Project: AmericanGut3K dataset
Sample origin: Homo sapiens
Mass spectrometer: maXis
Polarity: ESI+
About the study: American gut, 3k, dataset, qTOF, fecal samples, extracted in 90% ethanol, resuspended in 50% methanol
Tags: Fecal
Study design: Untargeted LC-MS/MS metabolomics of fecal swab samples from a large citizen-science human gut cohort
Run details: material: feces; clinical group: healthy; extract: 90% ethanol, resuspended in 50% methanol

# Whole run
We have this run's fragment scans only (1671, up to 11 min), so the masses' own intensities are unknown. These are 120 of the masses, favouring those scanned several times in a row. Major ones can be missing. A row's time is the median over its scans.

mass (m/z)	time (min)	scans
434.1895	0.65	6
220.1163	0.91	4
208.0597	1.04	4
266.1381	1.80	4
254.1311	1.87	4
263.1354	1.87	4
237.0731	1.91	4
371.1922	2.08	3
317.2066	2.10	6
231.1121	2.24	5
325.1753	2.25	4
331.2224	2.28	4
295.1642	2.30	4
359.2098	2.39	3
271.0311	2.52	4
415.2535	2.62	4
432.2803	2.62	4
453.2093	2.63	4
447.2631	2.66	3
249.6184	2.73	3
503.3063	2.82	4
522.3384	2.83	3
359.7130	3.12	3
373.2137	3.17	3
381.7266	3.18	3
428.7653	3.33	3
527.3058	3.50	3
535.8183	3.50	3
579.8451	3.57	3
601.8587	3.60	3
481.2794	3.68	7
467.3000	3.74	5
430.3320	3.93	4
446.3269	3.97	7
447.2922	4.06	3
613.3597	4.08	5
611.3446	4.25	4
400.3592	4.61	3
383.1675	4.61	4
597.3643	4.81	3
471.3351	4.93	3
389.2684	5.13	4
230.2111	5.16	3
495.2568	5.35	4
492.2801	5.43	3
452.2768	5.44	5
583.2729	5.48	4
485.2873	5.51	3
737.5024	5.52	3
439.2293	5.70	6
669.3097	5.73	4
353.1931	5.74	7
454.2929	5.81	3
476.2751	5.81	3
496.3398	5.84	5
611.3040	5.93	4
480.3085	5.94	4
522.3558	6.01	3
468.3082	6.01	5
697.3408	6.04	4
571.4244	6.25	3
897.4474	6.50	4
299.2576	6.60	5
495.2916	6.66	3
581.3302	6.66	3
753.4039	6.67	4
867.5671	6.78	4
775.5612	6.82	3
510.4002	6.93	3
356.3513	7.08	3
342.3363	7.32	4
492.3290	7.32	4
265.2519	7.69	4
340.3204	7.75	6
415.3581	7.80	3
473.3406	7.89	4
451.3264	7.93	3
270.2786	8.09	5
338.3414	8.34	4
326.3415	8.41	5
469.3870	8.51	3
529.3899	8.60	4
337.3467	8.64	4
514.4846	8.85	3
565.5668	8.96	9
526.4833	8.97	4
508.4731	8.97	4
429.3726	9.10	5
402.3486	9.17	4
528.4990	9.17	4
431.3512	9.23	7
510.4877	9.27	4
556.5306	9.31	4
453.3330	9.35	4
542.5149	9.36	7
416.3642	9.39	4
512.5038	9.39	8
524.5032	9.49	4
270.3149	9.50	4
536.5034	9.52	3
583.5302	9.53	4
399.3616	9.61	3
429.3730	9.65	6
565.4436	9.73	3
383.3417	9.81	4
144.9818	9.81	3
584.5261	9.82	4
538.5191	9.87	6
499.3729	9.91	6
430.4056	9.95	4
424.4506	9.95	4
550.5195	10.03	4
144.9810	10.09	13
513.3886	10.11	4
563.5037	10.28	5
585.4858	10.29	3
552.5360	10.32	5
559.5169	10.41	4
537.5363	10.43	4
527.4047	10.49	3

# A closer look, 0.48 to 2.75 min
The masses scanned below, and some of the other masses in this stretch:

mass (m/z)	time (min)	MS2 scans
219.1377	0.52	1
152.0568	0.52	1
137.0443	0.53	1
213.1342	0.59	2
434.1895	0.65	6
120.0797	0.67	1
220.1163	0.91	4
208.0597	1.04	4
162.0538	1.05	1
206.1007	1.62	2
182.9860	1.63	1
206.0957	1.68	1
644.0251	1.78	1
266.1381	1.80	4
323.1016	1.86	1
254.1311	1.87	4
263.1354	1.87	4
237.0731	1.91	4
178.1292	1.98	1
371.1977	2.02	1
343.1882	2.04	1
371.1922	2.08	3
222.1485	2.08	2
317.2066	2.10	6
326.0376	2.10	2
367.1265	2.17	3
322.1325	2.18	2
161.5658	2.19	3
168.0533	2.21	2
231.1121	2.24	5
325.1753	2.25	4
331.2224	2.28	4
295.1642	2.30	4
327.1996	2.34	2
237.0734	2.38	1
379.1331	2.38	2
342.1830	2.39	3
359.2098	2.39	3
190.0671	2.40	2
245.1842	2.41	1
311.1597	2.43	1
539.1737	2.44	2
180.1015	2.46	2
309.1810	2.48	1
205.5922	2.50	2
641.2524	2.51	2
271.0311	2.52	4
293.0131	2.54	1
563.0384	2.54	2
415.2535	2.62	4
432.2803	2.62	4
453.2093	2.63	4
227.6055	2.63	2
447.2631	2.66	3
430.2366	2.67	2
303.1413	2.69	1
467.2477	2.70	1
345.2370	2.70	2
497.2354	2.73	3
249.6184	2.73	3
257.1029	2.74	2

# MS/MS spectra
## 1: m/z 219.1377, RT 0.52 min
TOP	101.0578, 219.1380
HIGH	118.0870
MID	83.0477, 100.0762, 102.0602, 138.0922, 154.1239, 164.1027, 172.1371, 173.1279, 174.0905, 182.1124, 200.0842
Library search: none. Formula: undetermined.

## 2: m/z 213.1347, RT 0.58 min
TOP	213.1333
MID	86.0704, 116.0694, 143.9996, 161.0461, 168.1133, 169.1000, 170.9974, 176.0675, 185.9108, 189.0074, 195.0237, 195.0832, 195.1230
Tentative composition C9H17N4O2+. The call may need more than this one scan.

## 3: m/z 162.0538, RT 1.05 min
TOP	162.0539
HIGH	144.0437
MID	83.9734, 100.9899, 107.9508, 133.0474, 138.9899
Tentative composition C9H8NO2+. A better scan would help confirm this.

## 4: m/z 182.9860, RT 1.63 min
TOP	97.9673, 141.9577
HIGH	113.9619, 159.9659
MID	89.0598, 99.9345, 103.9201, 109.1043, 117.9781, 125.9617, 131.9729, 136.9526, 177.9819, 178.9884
Likely inorganic or metal-containing ion. (p = 0.80)

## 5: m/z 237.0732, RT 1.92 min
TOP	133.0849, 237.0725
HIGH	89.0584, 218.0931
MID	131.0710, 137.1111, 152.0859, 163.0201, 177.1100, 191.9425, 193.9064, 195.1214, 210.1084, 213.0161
Ion C10H14NaO5+, likely [M+Na]+ of C10H14O5; structure open. Another ion of the same compound would help confirm this. (p = 0.80).
Peaks: 237.0725: C10H14NaO5+ precursor; 133.0849: C6H13O3+; 131.0710: C6H11O3+

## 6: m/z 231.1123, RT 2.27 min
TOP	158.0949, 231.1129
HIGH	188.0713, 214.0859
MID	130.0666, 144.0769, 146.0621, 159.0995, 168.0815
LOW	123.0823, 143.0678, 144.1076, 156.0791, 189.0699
Ion formula C13H15N2O2+; adduct and structure open. A better scan would help confirm this.

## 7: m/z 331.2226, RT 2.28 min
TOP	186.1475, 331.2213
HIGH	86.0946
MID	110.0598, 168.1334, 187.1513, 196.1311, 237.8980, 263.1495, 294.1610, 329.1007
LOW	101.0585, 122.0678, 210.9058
Ion C16H31N2O5+, likely [M+H]+ of C16H30N2O5; structure open. (p = 0.92). Class: Carboxylic acids and derivatives. A better scan would help confirm this.
Peaks: 331.2213: C16H31N2O5+ precursor; 186.1475: C10H20NO2+; 110.0598: C6H8NO+; 101.0585: C5H9O2+

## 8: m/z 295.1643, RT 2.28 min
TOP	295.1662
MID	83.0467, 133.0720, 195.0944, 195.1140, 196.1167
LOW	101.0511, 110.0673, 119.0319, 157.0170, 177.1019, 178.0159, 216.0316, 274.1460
Tentative composition C15H23N2O4+. A better scan would help confirm this.

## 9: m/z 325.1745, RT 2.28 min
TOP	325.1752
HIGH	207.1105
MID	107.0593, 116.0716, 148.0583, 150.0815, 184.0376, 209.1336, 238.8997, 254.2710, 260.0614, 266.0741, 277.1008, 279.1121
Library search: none. Formula: undetermined. Small ions: 107.0593 C6H7N2+.

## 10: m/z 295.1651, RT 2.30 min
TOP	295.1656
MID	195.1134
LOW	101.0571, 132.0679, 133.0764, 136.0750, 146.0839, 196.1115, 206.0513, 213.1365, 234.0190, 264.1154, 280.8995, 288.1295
Ion C15H23N2O4+, likely [M+H]+ of C15H22N2O4; structure open. (p = 0.79).
Peaks: 295.1656: C15H23N2O4+ precursor; 196.1115: C14H14N+; 195.1134: C10H15N2O2+; 136.0750: C8H10NO+; 133.0764: C8H9N2+; 132.0679: C8H8N2+•

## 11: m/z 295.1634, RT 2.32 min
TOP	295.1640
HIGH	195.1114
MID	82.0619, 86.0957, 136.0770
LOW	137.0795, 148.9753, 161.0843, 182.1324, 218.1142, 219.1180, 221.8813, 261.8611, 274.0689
Tentative composition C15H23N2O4+. A better scan would help confirm this.

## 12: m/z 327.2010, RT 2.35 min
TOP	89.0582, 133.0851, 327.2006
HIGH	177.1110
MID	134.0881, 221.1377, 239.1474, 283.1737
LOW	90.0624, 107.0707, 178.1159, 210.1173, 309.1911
Ion formula C14H31O8+; adduct and structure open. (p = 1.00). Class: Organooxygen compounds.
Peaks: 327.2006: C14H31O8+ precursor; 283.1737: C12H27O7+ (loss of C2H4O); 239.1474: C10H23O6+ (loss of C4H8O2); 221.1377: C10H21O5+; 177.1110: C8H17O4+; 133.0851: C6H13O3+

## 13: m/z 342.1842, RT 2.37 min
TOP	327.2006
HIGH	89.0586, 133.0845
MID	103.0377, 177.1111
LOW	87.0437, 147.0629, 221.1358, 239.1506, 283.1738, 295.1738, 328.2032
Probably not a sample metabolite as such: magnesium adduct ion, MgC18H28N3S+. (p = 0.64)

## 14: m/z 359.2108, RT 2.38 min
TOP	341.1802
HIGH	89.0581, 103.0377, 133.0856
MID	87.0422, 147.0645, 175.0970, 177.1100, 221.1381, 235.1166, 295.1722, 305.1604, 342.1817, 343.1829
Probably not a sample metabolite as such: magnesium adduct ion, MgC17H35O4S+. (p = 0.81)

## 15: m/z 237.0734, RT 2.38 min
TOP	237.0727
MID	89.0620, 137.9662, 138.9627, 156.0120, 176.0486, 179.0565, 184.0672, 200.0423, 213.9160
Tentative composition C10H14NaO5+. Another ion of the same compound would help confirm this.

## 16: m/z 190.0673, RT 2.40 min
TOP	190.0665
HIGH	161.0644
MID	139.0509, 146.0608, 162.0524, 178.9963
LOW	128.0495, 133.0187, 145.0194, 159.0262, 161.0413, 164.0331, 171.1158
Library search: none. Formula: undetermined. Small ions: 128.0495 C9H6N+.

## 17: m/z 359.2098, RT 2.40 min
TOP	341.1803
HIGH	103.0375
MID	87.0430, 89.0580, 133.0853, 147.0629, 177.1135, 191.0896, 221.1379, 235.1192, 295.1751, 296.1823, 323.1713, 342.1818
Probably not a sample metabolite as such: magnesium adduct ion, MgC17H35O4S+. (p = 0.81)

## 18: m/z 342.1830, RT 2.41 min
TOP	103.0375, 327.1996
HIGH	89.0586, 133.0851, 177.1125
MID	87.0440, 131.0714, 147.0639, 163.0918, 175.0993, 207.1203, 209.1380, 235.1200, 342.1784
Probably not a sample metabolite as such: magnesium adduct ion, MgC18H28N3S+. (p = 0.64)

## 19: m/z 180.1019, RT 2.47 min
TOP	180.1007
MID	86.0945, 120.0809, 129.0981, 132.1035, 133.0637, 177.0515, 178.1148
Ion C10H14NO2+, likely [M+H]+ of C10H13NO2; structure open.

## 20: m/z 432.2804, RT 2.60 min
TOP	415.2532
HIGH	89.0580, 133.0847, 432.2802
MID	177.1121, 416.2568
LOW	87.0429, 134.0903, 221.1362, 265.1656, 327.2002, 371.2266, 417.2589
Likely Nonaethylene glycol, OCCOCCOCCOCCOCCOCCOCCOCCOCCO (C18H38O10, [M+NH4]+). (p = 0.87). Class: Organooxygen compounds.
Chance of each structure for C18H38O10 [M+NH4]+: Nonaethylene glycol, OCCOCCOCCOCCOCCOCCOCCOCCOCCO (0.87); something else (0.13)
Peaks: 432.2802: C18H42NO10+ precursor; 415.2532: C18H39O10+ (loss of NH3); 177.1121: C8H17O4+ (*CCOCCOCCOCCO); 133.0847: C6H13O3+ (*CCOCCOCCO)

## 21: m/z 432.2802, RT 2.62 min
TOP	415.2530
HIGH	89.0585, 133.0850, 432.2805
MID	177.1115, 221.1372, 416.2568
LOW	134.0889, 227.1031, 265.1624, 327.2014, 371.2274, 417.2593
Likely Nonaethylene glycol, OCCOCCOCCOCCOCCOCCOCCOCCOCCO (C18H38O10, [M+NH4]+). (p = 0.87). Class: Organooxygen compounds.
Chance of each structure for C18H38O10 [M+NH4]+: Nonaethylene glycol, OCCOCCOCCOCCOCCOCCOCCOCCOCCO (0.87); something else (0.13)
Peaks: 432.2805: C18H42NO10+ precursor; 415.2530: C18H39O10+ (loss of NH3); 221.1372: C10H21O5+ (*CCOCCOCCOCCOCCO); 177.1115: C8H17O4+ (*CCOCCOCCOCCO); 133.0850: C6H13O3+ (*CCOCCOCCO); 89.0585: C4H9O2+ (*CCOCCO)

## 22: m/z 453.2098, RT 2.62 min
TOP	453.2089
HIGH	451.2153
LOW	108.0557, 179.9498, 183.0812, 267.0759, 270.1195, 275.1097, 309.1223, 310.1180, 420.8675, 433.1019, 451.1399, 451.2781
Appears at about the same time as scan 20, and the two masses fit one molecule, C18H38O10, as [M+NH4]+ there and [M+K]+ here. So this ion is probably C18H38KO10+.

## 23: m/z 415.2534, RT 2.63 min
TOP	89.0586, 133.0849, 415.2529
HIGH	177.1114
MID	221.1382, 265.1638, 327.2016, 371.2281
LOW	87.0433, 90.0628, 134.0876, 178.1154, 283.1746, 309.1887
Appears at about the same time as scan 20, and together they fit one molecule, C18H38O10, as [M+NH4]+ there and [M+H]+ here. Neutral formula C18H38O10 ([M+H]+); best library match Nonaethylene glycol, SMILES OCCOCCOCCOCCOCCOCCOCCOCCOCCO. Isomers are not excluded. Class: Organic oxygen compounds / Organooxygen compounds.
Peaks: 415.2529: C18H39O10+ precursor; 371.2281: C16H35O9+ (loss of C2H4O); 327.2016: C14H31O8+ (*OCCOCCOCCOCCOCCOCCOCCO); 309.1887: C14H29O7+ (*CCOCCOCCOCCOCCOCCOCCO); 283.1746: C12H27O7+ (*OCCOCCOCCOCCOCCOCCO); 265.1638: C12H25O6+ (*CCOCCOCCOCCOCCOCCO); 221.1382: C10H21O5+ (*CCOCCOCCOCCOCCO); 177.1114: C8H17O4+ (*CCOCCOCCOCCO); 133.0849: C6H13O3+ (*CCOCCOCCO); 89.0586: C4H9O2+ (*CCOCCO); 87.0433: C4H7O2+

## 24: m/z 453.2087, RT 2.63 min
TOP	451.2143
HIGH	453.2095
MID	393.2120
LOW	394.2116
Elutes with scan 20, and the two masses fit one molecule, C18H38O10, as [M+NH4]+ there and [M+K]+ here. That would make the ion C18H38KO10+.

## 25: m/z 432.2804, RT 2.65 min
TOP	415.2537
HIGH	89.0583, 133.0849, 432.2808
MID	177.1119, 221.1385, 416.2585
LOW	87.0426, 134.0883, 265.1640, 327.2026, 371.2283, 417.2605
Likely Nonaethylene glycol, OCCOCCOCCOCCOCCOCCOCCOCCOCCO (C18H38O10, [M+NH4]+). (p = 0.87). Class: Organooxygen compounds.
Chance of each structure for C18H38O10 [M+NH4]+: Nonaethylene glycol, OCCOCCOCCOCCOCCOCCOCCOCCOCCO (0.87); something else (0.13)
Peaks: 432.2808: C18H42NO10+ precursor; 415.2537: C18H39O10+ (loss of NH3); 221.1385: C10H21O5+ (*CCOCCOCCOCCOCCO); 177.1119: C8H17O4+ (*CCOCCOCCOCCO); 133.0849: C6H13O3+ (*CCOCCOCCO)

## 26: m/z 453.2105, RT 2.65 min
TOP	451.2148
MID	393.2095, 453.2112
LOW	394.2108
Elutes with scan 20, and together they fit one molecule, C18H38O10, as [M+NH4]+ there and [M+K]+ here. The ion is then C18H38KO10+.

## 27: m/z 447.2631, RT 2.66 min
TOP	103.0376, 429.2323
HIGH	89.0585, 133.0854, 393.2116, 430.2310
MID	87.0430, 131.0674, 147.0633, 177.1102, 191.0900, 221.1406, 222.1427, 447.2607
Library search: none. Formula: undetermined. Small ions: 89.0585 C4H9O2+, 87.0430 C4H7O2+. Possible markers: 89.0585 (polyethylene glycol unit).

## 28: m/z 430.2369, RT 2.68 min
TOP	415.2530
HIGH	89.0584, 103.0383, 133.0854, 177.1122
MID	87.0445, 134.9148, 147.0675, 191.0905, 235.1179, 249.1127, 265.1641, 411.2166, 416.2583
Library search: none. Formula: undetermined. Small ions: 103.0383 C4H7O3+, 87.0445 C4H7O2+.

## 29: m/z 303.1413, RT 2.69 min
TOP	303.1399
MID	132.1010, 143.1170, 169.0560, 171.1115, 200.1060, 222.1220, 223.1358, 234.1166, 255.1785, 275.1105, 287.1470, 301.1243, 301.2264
Tentative composition C12H24NaO7+. Another ion of the same compound would help confirm this.

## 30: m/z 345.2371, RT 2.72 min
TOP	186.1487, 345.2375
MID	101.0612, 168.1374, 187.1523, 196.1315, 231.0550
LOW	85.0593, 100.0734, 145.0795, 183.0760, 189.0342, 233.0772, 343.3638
Tentative composition C17H33N2O5+. A better scan would help confirm this. (p = 0.66).
Peaks: 345.2375: C17H33N2O5+ precursor; 196.1315: C11H18NO2+; 186.1487: C10H20NO2+; 168.1374: C10H18NO+

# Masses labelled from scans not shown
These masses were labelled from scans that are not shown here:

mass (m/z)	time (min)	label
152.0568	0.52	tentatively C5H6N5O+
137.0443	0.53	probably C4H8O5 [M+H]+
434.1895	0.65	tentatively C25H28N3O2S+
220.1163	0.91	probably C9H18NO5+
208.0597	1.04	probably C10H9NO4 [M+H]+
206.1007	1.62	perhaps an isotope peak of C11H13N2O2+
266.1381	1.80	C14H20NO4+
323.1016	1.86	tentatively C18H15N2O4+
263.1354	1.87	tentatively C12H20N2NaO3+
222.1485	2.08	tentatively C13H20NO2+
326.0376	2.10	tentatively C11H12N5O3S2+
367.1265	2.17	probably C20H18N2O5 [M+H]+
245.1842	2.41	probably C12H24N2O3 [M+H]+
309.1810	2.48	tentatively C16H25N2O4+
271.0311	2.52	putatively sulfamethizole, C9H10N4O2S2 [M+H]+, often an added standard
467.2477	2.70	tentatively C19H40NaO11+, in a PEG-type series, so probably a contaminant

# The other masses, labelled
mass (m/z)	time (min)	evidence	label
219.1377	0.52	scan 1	no label
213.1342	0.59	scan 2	tentatively C9H17N4O2+
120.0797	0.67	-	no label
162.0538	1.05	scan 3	tentatively C9H8NO2+
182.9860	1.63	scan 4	probably an inorganic or metal-containing ion
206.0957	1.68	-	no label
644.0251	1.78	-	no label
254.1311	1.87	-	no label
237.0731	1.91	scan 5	probably C10H14O5 [M+Na]+
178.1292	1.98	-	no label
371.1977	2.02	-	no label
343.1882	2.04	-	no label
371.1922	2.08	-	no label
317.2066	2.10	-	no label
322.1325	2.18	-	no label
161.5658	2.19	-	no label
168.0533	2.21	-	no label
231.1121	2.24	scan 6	probably C13H15N2O2+
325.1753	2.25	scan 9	no label
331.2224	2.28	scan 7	probably C16H30N2O5 [M+H]+
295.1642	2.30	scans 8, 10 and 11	probably C15H22N2O4 [M+H]+
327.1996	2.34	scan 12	C14H31O8+
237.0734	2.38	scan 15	tentatively C10H14NaO5+
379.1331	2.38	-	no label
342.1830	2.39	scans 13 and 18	probably a magnesium adduct ion
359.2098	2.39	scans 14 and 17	probably a magnesium adduct ion, in a PEG-type series, so probably a contaminant
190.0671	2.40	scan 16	no label
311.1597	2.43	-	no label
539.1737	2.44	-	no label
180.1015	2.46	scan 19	probably C10H13NO2 [M+H]+
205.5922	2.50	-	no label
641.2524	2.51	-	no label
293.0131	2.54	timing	probably [M+Na]+ of the molecule that gives 271.0311 (putatively sulfamethizole), often an added standard
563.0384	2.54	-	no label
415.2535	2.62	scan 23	putatively Nonaethylene glycol, C18H38O10 [M+H]+, usually a lab contaminant
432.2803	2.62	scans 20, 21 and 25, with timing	probably [M+NH4]+ of the molecule that gives 415.2535 (putatively Nonaethylene glycol), usually a lab contaminant
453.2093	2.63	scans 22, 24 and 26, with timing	probably [M+K]+ of the molecule that gives 415.2535 (putatively Nonaethylene glycol), usually a lab contaminant
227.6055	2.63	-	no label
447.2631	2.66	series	likely an ethoxylated polymer, one of a series 44.026 Da apart in neutral mass
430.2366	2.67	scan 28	no label
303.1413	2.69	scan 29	tentatively C12H24NaO7+
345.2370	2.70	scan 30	tentatively C17H33N2O5+
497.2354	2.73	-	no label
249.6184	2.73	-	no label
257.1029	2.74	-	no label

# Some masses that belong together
- At 2.52 min, 2 masses probably come from one molecule, putatively sulfamethizole (C9H10N4O2S2), often an added standard: 271.0311 [M+H]+ and 293.0131 [M+Na]+.
- At 2.62 min, 3 masses probably come from one molecule, putatively Nonaethylene glycol (C18H38O10), usually a lab contaminant: 415.2535 [M+H]+, 432.2803 [M+NH4]+ and 453.2093 [M+K]+.